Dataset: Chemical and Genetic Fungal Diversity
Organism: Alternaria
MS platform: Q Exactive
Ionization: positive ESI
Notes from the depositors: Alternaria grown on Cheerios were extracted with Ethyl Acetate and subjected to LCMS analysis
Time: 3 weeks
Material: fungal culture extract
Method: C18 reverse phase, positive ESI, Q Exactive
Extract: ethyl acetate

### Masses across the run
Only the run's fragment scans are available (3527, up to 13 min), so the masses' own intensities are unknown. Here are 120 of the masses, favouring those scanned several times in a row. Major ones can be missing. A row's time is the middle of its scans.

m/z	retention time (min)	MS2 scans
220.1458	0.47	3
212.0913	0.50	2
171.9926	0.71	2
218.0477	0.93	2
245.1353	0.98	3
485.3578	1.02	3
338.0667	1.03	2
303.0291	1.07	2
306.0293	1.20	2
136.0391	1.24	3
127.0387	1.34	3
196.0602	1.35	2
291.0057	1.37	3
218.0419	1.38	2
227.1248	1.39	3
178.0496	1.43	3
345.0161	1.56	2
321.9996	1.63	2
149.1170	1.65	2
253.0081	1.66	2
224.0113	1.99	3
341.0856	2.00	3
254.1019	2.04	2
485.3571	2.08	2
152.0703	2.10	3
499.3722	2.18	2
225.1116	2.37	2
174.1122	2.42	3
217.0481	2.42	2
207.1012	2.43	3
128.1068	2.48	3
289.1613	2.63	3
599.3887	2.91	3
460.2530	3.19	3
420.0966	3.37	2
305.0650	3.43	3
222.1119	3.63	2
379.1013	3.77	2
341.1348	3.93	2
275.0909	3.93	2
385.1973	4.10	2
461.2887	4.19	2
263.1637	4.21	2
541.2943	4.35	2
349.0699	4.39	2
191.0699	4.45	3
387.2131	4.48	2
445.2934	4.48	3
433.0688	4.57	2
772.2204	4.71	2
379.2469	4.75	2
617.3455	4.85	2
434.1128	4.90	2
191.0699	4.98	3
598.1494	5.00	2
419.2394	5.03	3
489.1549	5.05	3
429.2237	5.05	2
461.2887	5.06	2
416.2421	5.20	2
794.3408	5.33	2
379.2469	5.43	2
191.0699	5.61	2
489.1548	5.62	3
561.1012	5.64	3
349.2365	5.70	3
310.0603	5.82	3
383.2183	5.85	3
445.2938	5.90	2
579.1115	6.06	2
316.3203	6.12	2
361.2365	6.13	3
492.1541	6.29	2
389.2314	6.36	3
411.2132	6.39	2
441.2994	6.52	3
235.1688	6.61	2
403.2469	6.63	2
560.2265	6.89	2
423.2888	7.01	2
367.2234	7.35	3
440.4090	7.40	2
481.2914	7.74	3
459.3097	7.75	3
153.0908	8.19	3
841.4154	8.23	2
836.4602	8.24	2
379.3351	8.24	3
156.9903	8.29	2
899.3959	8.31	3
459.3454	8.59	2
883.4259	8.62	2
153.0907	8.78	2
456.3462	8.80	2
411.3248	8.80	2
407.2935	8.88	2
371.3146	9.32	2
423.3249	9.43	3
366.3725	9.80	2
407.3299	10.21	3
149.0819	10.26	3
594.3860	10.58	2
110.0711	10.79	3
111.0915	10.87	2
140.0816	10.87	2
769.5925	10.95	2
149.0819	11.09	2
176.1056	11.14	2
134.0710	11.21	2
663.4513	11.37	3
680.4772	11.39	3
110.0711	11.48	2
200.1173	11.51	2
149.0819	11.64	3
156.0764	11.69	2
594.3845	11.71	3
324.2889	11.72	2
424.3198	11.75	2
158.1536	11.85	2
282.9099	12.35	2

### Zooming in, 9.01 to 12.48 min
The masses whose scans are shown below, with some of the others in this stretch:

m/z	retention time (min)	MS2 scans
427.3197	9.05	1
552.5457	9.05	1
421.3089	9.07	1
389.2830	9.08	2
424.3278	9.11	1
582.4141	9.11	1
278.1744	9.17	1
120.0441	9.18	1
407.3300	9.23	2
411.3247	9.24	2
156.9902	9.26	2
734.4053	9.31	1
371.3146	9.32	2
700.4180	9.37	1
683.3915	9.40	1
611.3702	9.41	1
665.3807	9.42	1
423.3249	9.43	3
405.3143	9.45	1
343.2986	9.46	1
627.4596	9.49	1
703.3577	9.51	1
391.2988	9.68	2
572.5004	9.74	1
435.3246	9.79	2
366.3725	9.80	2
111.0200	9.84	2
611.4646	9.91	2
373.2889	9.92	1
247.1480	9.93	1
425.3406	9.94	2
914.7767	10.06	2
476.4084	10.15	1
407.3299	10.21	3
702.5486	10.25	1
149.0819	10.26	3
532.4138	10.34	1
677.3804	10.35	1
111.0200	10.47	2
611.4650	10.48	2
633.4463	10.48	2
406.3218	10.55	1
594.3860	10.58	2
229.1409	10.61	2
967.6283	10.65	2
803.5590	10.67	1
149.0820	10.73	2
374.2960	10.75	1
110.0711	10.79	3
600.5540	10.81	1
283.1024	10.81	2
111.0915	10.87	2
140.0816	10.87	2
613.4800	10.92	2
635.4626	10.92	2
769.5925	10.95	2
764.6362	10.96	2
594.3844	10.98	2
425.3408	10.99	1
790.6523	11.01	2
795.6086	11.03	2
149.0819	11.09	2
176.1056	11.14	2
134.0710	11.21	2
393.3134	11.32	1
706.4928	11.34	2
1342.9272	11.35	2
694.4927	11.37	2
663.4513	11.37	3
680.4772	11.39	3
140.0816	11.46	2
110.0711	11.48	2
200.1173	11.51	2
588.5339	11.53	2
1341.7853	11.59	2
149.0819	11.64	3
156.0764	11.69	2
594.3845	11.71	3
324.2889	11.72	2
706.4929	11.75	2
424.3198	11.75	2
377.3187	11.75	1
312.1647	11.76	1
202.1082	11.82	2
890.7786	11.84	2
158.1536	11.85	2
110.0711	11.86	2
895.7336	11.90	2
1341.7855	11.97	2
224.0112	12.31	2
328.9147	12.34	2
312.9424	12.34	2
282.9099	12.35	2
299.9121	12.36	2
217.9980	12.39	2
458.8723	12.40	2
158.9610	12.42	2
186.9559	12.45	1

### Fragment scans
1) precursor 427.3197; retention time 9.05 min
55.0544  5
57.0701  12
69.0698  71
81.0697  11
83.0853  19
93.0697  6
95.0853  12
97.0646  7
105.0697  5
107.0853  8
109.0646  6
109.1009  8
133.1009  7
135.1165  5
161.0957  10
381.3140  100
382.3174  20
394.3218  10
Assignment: The ion is C28H43O3+.
Peak formulas, by exact mass: 55.0544 C4H7+ | 57.0701 C4H9+ | 69.0698 C5H9+ | 81.0697 C6H9+ | 83.0853 C6H11+ | 93.0697 C7H9+ | 95.0853 C7H11+ | 97.0646 C6H9O+ | 105.0697 C8H9+ | 107.0853 C8H11+ | 109.0646 C7H9O+ | 109.1009 C8H13+ | 133.1009 C10H13+ | 135.1165 C10H15+ | 161.0957 C11H13O+ | 381.3140 C27H41O+ (CH2O2 lost)

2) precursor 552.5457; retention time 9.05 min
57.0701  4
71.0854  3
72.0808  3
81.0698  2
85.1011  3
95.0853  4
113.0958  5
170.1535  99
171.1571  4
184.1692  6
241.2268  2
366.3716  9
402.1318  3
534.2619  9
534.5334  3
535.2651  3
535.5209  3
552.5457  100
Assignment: C34H70N3O2+; most likely C34H69N3O2 as [M+H]+. No structure assigned.
Possible structures for C34H69N3O2 [M+H]+ (probability): CCCCCCCCCCCCCCCCCCCC(=O)NCCCCNCCCNC(=O)CCCCCC (in silico) (0.12) | other (0.88)
Peak formulas, by exact mass: 113.0958 C7H13O+ | 170.1535 C10H20NO+ | 184.1692 C11H22NO+ | 366.3716 C24H48NO+ | 552.5457 C34H70N3O2+ (precursor)

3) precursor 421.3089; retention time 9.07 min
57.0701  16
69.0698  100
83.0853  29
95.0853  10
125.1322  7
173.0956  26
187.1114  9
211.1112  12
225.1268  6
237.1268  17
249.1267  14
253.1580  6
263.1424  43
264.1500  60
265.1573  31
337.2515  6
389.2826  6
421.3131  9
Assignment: Tentative composition C29H41O2+.
Peak formulas, by exact mass: 57.0701 C4H9+ | 69.0698 C5H9+ | 83.0853 C6H11+ | 95.0853 C7H11+ | 125.1322 C9H17+ | 173.0956 C12H13O+ | 187.1114 C13H15O+ | 211.1112 C15H15O+ | 225.1268 C16H17O+ | 237.1268 C17H17O+ | 249.1267 C18H17O+ | 253.1580 C18H21O+ | 263.1424 C19H19O+ | 264.1500 C19H20O+• | 265.1573 C19H21O+ | 337.2515 C24H33O+ (C5H8O lost) | 389.2826 C28H37O+ (CH4O lost) | 421.3131 C29H41O2+ (precursor)

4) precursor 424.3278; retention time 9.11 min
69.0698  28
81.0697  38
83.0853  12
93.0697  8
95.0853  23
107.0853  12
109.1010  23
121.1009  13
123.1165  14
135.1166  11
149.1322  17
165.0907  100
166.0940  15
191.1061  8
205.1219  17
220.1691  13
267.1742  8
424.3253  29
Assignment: Tentative composition C29H43O2+. The selected precursor is its M+1 isotope peak.

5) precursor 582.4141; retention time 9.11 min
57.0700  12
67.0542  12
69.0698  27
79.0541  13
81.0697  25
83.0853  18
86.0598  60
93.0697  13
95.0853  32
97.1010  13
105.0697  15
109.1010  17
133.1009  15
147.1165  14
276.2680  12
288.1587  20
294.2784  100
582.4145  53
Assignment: Tentative composition C36H56NO5+.
Peak formulas, by exact mass: 57.0700 C4H9+ | 67.0542 C5H7+ | 69.0698 C5H9+ | 79.0541 C6H7+ | 81.0697 C6H9+ | 83.0853 C6H11+ | 86.0598 C4H8NO+ | 93.0697 C7H9+ | 95.0853 C7H11+ | 97.1010 C7H13+ | 105.0697 C8H9+ | 109.1010 C8H13+ | 133.1009 C10H13+ | 147.1165 C11H15+ | 276.2680 C19H34N+ | 288.1587 C17H22NO3+ | 294.2784 C19H36NO+ | 582.4145 C36H56NO5+ (precursor)

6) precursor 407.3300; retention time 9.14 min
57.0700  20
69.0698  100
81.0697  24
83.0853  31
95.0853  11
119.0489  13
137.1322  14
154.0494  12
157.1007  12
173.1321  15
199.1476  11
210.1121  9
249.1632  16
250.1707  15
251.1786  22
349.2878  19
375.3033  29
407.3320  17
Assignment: The ion is C29H43O+.
Possible structures for C29H46O3 [M+H-2H2O]+ (probability): COC1C=C2C(=CCC3(C)C2CCC3C(C)C=CC(C)C(C)C)C2(C)CCC(O)CC12O (0.22) | COC1C2=C3CCC(C(C)C=CC(C)C(C)C)C3(C)CCC2C2(C)CCC(O)CC23OC13 (0.08) | other (0.70)
Peak formulas, by exact mass: 57.0700 C4H9+ | 69.0698 C5H9+ | 81.0697 C6H9+ | 83.0853 C6H11+ | 95.0853 C7H11+ | 119.0489 C8H7O+ | 137.1322 C10H17+ | 157.1007 C12H13+ | 173.1321 C13H17+ | 199.1476 C15H19+ | 249.1632 C19H21+ | 250.1707 C19H22+• | 251.1786 C19H23+ | 349.2878 C26H37+ (C3H6O lost) | 375.3033 C28H39+ (CH4O lost) | 407.3320 C29H43O+ (precursor)

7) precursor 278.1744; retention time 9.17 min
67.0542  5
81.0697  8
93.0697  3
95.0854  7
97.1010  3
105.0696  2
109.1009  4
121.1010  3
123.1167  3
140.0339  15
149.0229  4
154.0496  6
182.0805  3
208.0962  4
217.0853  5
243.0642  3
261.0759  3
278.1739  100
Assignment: C16H24NO3+; most likely C16H23NO3 as [M+H]+. No structure assigned.
Possible structures for C16H23NO3 [M+H]+ (probability): Cordypyridone B, C=CC1(C)CC(C)CC(C)C1c1c(O)ccn(O)c1=O (0.18) | CC1CC(C)C2c3c(ccn(O)c3=O)OC(C)C2(C)C1 (0.08) | Asperpyridone A, COn1ccc2c(c1=O)C1C(C)CC(C)CC1C(C)O2 (0.04) | Hypocrellutin A, CC1CC(C)C2c3c(ccn(O)c3=O)OC(C)(C1)C2C (0.04) | Methyl pyridoxatin, C=CC1CC(C)CC(C)C1c1c(O)ccn(OC)c1=O (0.03) | other (0.63)
Peak formulas, by exact mass: 67.0542 C5H7+ | 81.0697 C6H9+ | 93.0697 C7H9+ | 95.0854 C7H11+ | 97.1010 C7H13+ | 105.0696 C8H9+ | 109.1009 C8H13+ | 121.1010 C9H13+ | 123.1167 C9H15+ | 140.0339 C6H6NO3+ | 149.0229 C8H5O3+ | 154.0496 C7H8NO3+ | 182.0805 C9H12NO3+ (C7H12 lost) | 208.0962 C11H14NO3+ (C5H10 lost) | 278.1739 C16H24NO3+ (precursor)

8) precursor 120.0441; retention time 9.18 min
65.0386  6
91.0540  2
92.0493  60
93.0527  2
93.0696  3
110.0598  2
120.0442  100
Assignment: The ion is C7H6NO+.
Peak formulas, by exact mass: 65.0386 C5H5+ (C2HNO lost) | 92.0493 C6H6N+ (CO lost) | 120.0442 C7H6NO+ (precursor)

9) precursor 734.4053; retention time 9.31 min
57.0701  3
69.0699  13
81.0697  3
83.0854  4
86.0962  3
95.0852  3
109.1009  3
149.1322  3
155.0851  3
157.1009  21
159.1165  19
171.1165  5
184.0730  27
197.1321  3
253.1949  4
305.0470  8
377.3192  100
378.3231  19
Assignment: Tentative formulas, best first: C34H60N3O14+, score 0.49. Small ions: 159.1165 C12H15+, 157.1009 C12H13+, 69.0699 C5H9+.

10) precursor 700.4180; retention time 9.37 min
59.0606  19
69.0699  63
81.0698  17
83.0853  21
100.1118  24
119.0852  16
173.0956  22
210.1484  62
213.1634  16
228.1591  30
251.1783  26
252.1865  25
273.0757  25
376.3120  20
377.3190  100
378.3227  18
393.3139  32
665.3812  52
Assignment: Losses from the precursor: H2O + NH3 to 665.3812, C12H20O10 to 376.3120. Small ions: 119.0852 C9H11+, 100.1118 C6H14N+, 83.0853 C6H11+, 81.0698 C6H9+, 69.0699 C5H9+, 59.0606 C2H7N2+.

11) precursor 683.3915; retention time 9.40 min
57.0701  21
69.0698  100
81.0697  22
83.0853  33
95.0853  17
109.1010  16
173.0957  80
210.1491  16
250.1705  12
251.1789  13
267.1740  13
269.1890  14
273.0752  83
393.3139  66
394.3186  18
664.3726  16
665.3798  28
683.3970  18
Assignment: Losses from the precursor: H2O to 665.3798. Small ions: 109.1010 C8H13+, 95.0853 C7H11+, 83.0853 C6H11+, 81.0697 C6H9+, 69.0698 C5H9+, 57.0701 C4H9+.

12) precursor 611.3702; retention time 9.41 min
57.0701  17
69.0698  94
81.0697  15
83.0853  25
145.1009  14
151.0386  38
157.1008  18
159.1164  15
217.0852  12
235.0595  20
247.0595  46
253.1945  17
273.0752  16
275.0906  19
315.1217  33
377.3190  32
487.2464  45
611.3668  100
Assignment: Tentative formulas, best first: C40H51O5+, score 0.16. Small ions: 159.1164 C12H15+, 157.1008 C12H13+, 145.1009 C11H13+, 83.0853 C6H11+, 81.0697 C6H9+, 69.0698 C5H9+, 57.0701 C4H9+.

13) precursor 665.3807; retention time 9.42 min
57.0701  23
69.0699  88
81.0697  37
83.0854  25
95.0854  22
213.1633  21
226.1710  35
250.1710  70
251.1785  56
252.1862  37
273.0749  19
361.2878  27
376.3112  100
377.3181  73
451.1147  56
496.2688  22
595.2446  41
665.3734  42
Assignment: Small ions: 95.0854 C7H11+, 83.0854 C6H11+, 81.0697 C6H9+, 69.0699 C5H9+, 57.0701 C4H9+.

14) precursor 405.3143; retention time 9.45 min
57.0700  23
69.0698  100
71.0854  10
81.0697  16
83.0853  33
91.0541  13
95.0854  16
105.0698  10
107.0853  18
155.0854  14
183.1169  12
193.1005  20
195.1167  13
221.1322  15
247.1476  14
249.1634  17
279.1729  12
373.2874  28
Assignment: Tentative composition C29H41O+. Another ion of the same compound would help confirm this.
Peak formulas, by exact mass: 57.0700 C4H9+ | 69.0698 C5H9+ | 71.0854 C5H11+ | 81.0697 C6H9+ | 83.0853 C6H11+ | 91.0541 C7H7+ | 95.0854 C7H11+ | 105.0698 C8H9+ | 107.0853 C8H11+ | 155.0854 C12H11+ | 183.1169 C14H15+ | 193.1005 C15H13+ | 195.1167 C15H15+ | 221.1322 C17H17+ | 247.1476 C19H19+ | 249.1634 C19H21+ | 279.1729 C20H23O+ | 373.2874 C28H37+ (CH4O lost)

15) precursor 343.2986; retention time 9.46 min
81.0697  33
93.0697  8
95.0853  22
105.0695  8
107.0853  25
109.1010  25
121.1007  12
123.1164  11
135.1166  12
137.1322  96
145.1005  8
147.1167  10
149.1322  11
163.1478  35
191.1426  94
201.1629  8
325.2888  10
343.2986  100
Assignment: The ion is C24H39O+.
Peak formulas, by exact mass: 81.0697 C6H9+ | 93.0697 C7H9+ | 95.0853 C7H11+ | 105.0695 C8H9+ | 107.0853 C8H11+ | 109.1010 C8H13+ | 121.1007 C9H13+ | 123.1164 C9H15+ | 135.1166 C10H15+ | 137.1322 C10H17+ | 145.1005 C11H13+ | 147.1167 C11H15+ | 149.1322 C11H17+ | 163.1478 C12H19+ | 191.1426 C13H19O+ | 201.1629 C15H21+ | 325.2888 C24H37+ (H2O lost) | 343.2986 C24H39O+ (precursor)

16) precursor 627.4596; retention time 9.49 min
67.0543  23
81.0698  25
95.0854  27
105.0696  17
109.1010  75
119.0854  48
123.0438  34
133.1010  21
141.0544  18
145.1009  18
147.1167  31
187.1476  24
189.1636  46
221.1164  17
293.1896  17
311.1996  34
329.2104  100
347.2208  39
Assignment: Tentative composition C39H63O6+.
Peak formulas, by exact mass: 67.0543 C5H7+ | 81.0698 C6H9+ | 95.0854 C7H11+ | 105.0696 C8H9+ | 109.1010 C8H13+ | 119.0854 C9H11+ | 123.0438 C7H7O2+ | 133.1010 C10H13+ | 141.0544 C7H9O3+ | 145.1009 C11H13+ | 147.1167 C11H15+ | 187.1476 C14H19+ | 189.1636 C14H21+ | 221.1164 C13H17O3+ | 293.1896 C21H25O+ | 311.1996 C21H27O2+ | 329.2104 C21H29O3+ | 347.2208 C21H31O4+

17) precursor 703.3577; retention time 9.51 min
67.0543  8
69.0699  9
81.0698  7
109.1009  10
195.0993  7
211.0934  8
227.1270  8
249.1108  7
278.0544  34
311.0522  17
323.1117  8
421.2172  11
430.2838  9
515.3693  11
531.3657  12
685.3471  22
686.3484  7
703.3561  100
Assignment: Losses from the precursor: H2O to 685.3471. Small ions: 109.1009 C8H13+, 81.0698 C6H9+, 69.0699 C5H9+, 67.0543 C5H7+.

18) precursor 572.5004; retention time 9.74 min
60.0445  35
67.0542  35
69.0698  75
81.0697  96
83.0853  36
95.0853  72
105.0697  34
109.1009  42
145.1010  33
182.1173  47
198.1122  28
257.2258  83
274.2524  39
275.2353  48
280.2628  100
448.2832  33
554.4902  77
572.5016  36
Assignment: Tentative composition C37H66NO3+.
Peak formulas, by exact mass: 60.0445 C2H6NO+ | 67.0542 C5H7+ | 69.0698 C5H9+ | 81.0697 C6H9+ | 83.0853 C6H11+ | 95.0853 C7H11+ | 105.0697 C8H9+ | 109.1009 C8H13+ | 145.1010 C11H13+ | 182.1173 C10H16NO2+ | 198.1122 C10H16NO3+ | 257.2258 C19H29+ | 274.2524 C19H32N+ | 280.2628 C18H34NO+ | 554.4902 C37H64NO2+ (H2O lost) | 572.5016 C37H66NO3+ (precursor)

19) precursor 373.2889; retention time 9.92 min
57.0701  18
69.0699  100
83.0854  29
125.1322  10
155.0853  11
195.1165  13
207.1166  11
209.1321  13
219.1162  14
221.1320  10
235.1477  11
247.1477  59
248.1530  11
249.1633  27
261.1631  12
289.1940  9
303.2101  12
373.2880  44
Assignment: Tentative formulas, best first: C28H37+, score 0.63. If C28H37+: fragment formulas: 303.2101 C23H27+, 289.1940 C22H25+, 261.1631 C20H21+, 249.1633 C19H21+, 247.1477 C19H19+, 235.1477 C18H19+, 221.1320 C17H17+, 219.1162 C17H15+, 209.1321 C16H17+, 207.1166 C16H15+, 195.1165 C15H15+, 155.0853 C12H11+, 125.1322 C9H17+, 83.0854 C6H11+, 69.0699 C5H9+, 57.0701 C4H9+.

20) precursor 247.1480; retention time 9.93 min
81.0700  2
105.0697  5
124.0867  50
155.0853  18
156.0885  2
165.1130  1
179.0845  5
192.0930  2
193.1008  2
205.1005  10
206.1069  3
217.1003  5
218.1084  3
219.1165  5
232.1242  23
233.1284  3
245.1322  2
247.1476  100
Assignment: Losses from the precursor: C3H6 to 205.1005. Small ions: 155.0853 C12H11+.

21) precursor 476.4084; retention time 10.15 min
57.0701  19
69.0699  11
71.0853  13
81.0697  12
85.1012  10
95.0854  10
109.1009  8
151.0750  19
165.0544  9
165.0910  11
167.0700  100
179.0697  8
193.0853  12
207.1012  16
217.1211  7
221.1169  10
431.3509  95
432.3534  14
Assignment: Ion C30H54NO3+; neutral C30H53NO3, RDBE 5; structure open.
Peak formulas, by exact mass: 57.0701 C4H9+ | 69.0699 C5H9+ | 71.0853 C5H11+ | 81.0697 C6H9+ | 85.1012 C6H13+ | 95.0854 C7H11+ | 109.1009 C8H13+ | 151.0750 C9H11O2+ | 165.0544 C9H9O3+ | 165.0910 C10H13O2+ | 167.0700 C9H11O3+ | 179.0697 C10H11O3+ | 193.0853 C11H13O3+ | 207.1012 C12H15O3+ | 217.1211 C14H17O2+ | 221.1169 C13H17O3+ | 431.3509 C28H47O3+ (C2H7N lost)

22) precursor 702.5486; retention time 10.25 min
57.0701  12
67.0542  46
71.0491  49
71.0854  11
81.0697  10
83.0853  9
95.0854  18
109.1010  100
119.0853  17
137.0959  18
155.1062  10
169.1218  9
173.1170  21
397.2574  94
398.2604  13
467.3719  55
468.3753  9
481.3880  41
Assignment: C39H76NO9+; most likely C39H72O9 as [M+NH4]+. No structure assigned.
Peak formulas, by exact mass: 57.0701 C4H9+ | 67.0542 C5H7+ | 71.0491 C4H7O+ | 71.0854 C5H11+ | 81.0697 C6H9+ | 83.0853 C6H11+ | 95.0854 C7H11+ | 109.1010 C8H13+ | 119.0853 C9H11+ | 137.0959 C9H13O+ | 155.1062 C9H15O2+ | 169.1218 C10H17O2+ | 173.1170 C9H17O3+ | 467.3719 C28H51O5+ | 481.3880 C29H53O5+

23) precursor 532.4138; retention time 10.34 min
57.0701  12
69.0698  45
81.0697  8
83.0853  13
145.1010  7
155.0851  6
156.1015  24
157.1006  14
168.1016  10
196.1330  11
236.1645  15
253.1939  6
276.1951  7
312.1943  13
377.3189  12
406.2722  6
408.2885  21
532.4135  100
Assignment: Level 4: C36H54NO2+.
Peak formulas, by exact mass: 57.0701 C4H9+ | 69.0698 C5H9+ | 81.0697 C6H9+ | 83.0853 C6H11+ | 145.1010 C11H13+ | 155.0851 C12H11+ | 156.1015 C8H14NO2+ | 157.1006 C12H13+ | 168.1016 C9H14NO2+ | 196.1330 C11H18NO2+ | 236.1645 C14H22NO2+ | 253.1939 C19H25+ | 276.1951 C17H26NO2+ | 312.1943 C20H26NO2+ | 377.3189 C28H41+ | 406.2722 C27H36NO2+ | 408.2885 C27H38NO2+ | 532.4135 C36H54NO2+ (precursor)

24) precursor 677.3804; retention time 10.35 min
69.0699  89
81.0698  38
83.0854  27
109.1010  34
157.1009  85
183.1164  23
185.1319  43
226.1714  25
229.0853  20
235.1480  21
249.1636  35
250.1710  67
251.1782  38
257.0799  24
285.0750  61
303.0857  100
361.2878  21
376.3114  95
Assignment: Tentative formulas, best first: C37H58O9P+, score 0.34. Small ions: 157.1009 C12H13+, 109.1010 C8H13+, 83.0854 C6H11+, 81.0698 C6H9+, 69.0699 C5H9+.

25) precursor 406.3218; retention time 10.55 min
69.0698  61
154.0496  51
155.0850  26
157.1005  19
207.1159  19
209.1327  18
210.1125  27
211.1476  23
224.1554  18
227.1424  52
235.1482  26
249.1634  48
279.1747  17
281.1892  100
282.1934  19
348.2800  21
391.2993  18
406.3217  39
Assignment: Small ions: 157.1005 C12H13+, 155.0850 C12H11+, 154.0496 C7H8NO3+, 69.0698 C5H9+.

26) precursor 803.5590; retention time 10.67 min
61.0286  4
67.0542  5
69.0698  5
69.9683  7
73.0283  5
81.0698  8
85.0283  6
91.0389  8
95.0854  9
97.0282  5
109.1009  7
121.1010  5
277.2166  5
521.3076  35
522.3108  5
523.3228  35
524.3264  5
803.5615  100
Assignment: Small ions: 121.1010 C9H13+, 109.1009 C8H13+, 97.0282 C5H5O2+, 95.0854 C7H11+, 91.0389 C3H7O3+, 85.0283 C4H5O2+, 81.0698 C6H9+, 73.0283 C3H5O2+, 69.0698 C5H9+, 67.0542 C5H7+, 61.0286 C2H5O2+.

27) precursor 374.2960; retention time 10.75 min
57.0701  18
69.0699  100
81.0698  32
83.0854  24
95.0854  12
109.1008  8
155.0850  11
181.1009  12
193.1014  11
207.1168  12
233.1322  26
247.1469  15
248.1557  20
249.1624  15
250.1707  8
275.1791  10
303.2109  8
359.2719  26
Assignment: Small ions: 155.0850 C12H11+, 109.1008 C8H13+, 95.0854 C7H11+, 83.0854 C6H11+, 81.0698 C6H9+, 69.0699 C5H9+, 57.0701 C4H9+.

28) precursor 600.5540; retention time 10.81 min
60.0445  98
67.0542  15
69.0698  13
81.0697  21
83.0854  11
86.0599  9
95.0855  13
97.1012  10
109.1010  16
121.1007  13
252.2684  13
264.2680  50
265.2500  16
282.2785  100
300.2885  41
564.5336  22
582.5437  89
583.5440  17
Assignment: C36H74NO5+; most likely C36H73NO5 as [M+H]+. No structure assigned.
Peak formulas, by exact mass: 60.0445 C2H6NO+ | 67.0542 C5H7+ | 69.0698 C5H9+ | 81.0697 C6H9+ | 83.0854 C6H11+ | 86.0599 C4H8NO+ | 95.0855 C7H11+ | 97.1012 C7H13+ | 109.1010 C8H13+ | 121.1007 C9H13+ | 252.2684 C17H34N+ | 264.2680 C18H34N+ | 282.2785 C18H36NO+ | 300.2885 C18H38NO2+ | 564.5336 C36H70NO3+ (2 H2O lost) | 582.5437 C36H72NO4+ (H2O lost)

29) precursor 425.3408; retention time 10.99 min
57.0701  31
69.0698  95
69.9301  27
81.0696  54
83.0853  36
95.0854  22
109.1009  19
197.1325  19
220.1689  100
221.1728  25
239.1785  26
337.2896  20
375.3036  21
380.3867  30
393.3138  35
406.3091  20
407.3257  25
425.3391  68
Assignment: Losses from the precursor: CH4O to 393.3138. Small ions: 109.1009 C8H13+, 95.0854 C7H11+, 83.0853 C6H11+, 81.0696 C6H9+, 69.0698 C5H9+, 57.0701 C4H9+.

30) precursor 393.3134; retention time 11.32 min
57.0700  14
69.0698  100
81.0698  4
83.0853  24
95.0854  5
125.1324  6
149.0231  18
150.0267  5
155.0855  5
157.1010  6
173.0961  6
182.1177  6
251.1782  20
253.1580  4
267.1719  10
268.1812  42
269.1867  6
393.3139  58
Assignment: [M+H]+ of C28H40O; best candidate, uncertain: Ergosta-4,6,8(14),22-tetraen-3-one, CC(C)C(C)C=CC(C)C1CCC2=C3C=CC4=CC(=O)CCC4(C)C3CCC21C.
Possible structures for C28H40O [M+H]+ (probability): Ergosta-4,6,8(14),22-tetraen-3-one, CC(C)C(C)C=CC(C)C1CCC2=C3C=CC4=CC(=O)CCC4(C)C3CCC21C (0.63) | other (0.37)
Peak formulas, by exact mass: 57.0700 C4H9+ | 69.0698 C5H9+ | 81.0698 C6H9+ | 83.0853 C6H11+ | 95.0854 C7H11+ | 125.1324 C9H17+ | 155.0855 C12H11+ | 157.1010 C12H13+ | 173.0961 C12H13O+ | 251.1782 C19H23+ | 253.1580 C18H21O+ | 268.1812 C19H24O+• | 393.3139 C28H41O+ (precursor)

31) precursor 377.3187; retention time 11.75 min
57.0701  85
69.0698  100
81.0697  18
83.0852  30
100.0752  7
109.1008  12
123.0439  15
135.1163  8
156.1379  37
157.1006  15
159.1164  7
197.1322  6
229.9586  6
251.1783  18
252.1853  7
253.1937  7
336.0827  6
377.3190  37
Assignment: C28H41+; most likely C28H44O2 as [M+H-2H2O]+. No structure assigned.
Possible structures for C28H44O2 [M+H-2H2O]+ (probability): 5,6-Epoxyergosterol, CC(C)C(C)C=CC(C)C1CCC2C3=CC4OC45CC(O)CCC5(C)C3CCC21C (0.20) | CC(C)C(C)C=CC(C)C1CCC2C3=CCC4(O)CC(O)CCC4(C)C3=CCC21C (in silico) (0.04) | CC(C)C(C)C=CC(C)C1CCC2C3=CC(O)C4=CC(O)CCC4(C)C3CCC21C (in silico) (0.04) | other (0.72)
Peak formulas, by exact mass: 57.0701 C4H9+ | 69.0698 C5H9+ | 81.0697 C6H9+ | 83.0852 C6H11+ | 109.1008 C8H13+ | 135.1163 C10H15+ | 157.1006 C12H13+ | 159.1164 C12H15+ | 197.1322 C15H17+ | 251.1783 C19H23+ | 253.1937 C19H25+ | 377.3190 C28H41+ (precursor)

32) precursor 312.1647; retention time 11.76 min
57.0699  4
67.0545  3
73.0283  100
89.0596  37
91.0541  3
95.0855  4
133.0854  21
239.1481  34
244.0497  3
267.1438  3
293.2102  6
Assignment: C12H26NO8+; most likely C12H22O8 as [M+NH4]+. No structure assigned.
Possible structures for C12H22O8 [M+NH4]+ (probability): O=COCCOCCOCCOCCOCCOC=O (in silico) (0.16) | O=C(O)CCOCCOCCOCCOCCC(=O)O (0.05) | other (0.79)
Peak formulas, by exact mass: 73.0283 C3H5O2+ | 89.0596 C4H9O2+ | 95.0855 C7H11+ | 133.0854 C6H13O3+ | 239.1481 C10H23O6+ (C2H3NO2 lost)

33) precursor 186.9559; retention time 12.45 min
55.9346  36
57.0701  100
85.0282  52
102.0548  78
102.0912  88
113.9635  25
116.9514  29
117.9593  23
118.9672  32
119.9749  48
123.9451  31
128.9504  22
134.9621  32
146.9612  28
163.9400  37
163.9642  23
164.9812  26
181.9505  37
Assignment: Unassigned.

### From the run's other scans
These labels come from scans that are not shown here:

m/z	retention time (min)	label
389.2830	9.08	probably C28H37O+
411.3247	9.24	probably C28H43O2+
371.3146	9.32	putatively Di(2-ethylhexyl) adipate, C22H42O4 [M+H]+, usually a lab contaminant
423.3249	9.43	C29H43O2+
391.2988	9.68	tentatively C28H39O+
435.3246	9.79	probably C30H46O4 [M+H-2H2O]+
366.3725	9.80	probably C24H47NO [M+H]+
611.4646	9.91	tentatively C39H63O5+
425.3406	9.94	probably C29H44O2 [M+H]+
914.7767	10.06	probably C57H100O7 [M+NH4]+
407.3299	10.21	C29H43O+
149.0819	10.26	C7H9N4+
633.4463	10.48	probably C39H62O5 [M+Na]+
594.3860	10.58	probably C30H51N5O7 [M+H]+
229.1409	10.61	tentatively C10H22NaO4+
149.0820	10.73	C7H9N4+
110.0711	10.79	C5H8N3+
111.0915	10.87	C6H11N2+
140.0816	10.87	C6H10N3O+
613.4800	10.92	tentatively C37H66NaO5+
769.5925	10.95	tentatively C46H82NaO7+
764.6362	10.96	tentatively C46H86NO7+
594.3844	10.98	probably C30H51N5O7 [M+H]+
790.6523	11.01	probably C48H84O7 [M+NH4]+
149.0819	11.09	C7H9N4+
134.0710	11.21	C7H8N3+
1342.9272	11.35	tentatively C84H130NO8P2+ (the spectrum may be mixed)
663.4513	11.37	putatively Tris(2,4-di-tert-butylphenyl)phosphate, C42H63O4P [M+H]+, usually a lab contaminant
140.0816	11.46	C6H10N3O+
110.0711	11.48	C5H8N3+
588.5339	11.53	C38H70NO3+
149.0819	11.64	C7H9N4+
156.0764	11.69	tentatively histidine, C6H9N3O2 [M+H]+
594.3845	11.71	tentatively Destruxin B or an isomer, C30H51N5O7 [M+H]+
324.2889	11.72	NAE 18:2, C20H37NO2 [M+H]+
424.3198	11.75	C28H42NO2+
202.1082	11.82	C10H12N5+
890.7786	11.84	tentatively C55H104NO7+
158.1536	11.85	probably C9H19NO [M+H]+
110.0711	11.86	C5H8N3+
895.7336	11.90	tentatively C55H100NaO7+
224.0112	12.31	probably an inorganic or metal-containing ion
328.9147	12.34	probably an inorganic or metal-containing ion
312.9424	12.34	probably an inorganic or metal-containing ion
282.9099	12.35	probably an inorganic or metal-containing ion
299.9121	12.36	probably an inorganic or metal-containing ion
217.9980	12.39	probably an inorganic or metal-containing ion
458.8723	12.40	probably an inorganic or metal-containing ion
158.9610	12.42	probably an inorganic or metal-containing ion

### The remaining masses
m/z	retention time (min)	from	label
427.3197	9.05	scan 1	C28H43O3+
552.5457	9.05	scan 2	probably C34H69N3O2 [M+H]+
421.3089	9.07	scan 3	tentatively C29H41O2+
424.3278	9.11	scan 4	perhaps an isotope peak of C29H43O2+
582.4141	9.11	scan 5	tentatively C36H56NO5+
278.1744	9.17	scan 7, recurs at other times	probably C16H23NO3 [M+H]+ (perhaps background, or a peak's tail)
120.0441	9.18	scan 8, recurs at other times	C7H6NO+ (perhaps background, or a peak's tail)
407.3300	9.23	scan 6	C29H43O+
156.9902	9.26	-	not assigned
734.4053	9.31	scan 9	not assigned
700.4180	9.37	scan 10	not assigned
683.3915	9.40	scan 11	not assigned
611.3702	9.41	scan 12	not assigned
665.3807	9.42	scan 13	not assigned
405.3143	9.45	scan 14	tentatively C29H41O+
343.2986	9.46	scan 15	C24H39O+
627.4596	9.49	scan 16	tentatively C39H63O6+
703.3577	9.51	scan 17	not assigned
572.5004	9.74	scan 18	tentatively C37H66NO3+
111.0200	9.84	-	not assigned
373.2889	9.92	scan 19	not assigned
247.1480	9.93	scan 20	not assigned
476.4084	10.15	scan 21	C30H54NO3+
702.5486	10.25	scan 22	probably C39H72O9 [M+NH4]+
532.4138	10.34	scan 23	C36H54NO2+
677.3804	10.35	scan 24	not assigned
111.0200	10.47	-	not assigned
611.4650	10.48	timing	probably [M+H]+ of the molecule that gives 633.4463 (C39H62O5)
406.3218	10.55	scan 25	not assigned
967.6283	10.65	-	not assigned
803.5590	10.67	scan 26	not assigned
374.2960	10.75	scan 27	not assigned
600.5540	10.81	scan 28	probably C36H73NO5 [M+H]+
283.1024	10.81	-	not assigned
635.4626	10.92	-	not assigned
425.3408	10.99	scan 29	not assigned
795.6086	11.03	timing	probably [M+Na]+ of the molecule that gives 790.6523 (C48H84O7)
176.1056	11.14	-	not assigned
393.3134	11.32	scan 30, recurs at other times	tentatively Ergosta-4,6,8(14),22-tetraen-3-one, C28H40O [M+H]+ (perhaps background, or a peak's tail)
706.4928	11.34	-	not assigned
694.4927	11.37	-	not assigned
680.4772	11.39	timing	probably [M+NH4]+ of the molecule that gives 663.4513 (putatively Tris(2,4-di-tert-butylphenyl)phosphate), usually a lab contaminant
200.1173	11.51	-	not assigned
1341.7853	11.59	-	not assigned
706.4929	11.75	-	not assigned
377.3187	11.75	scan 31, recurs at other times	probably C28H44O2 [M+H-2H2O]+ (perhaps background, or a peak's tail)
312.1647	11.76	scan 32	probably C12H22O8 [M+NH4]+
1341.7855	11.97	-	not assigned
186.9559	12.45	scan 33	not assigned

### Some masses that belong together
- At 10.48 min, 2 masses probably come from one molecule, C39H62O5: 633.4463 [M+Na]+ and 611.4650 [M+H]+.
- At 11.01 min, 2 masses probably come from one molecule, C48H84O7: 790.6523 [M+NH4]+ and 795.6086 [M+Na]+.
- At 11.37 min, 2 masses probably come from one molecule, putatively Tris(2,4-di-tert-butylphenyl)phosphate (C42H63O4P), usually a lab contaminant: 663.4513 [M+H]+ and 680.4772 [M+NH4]+.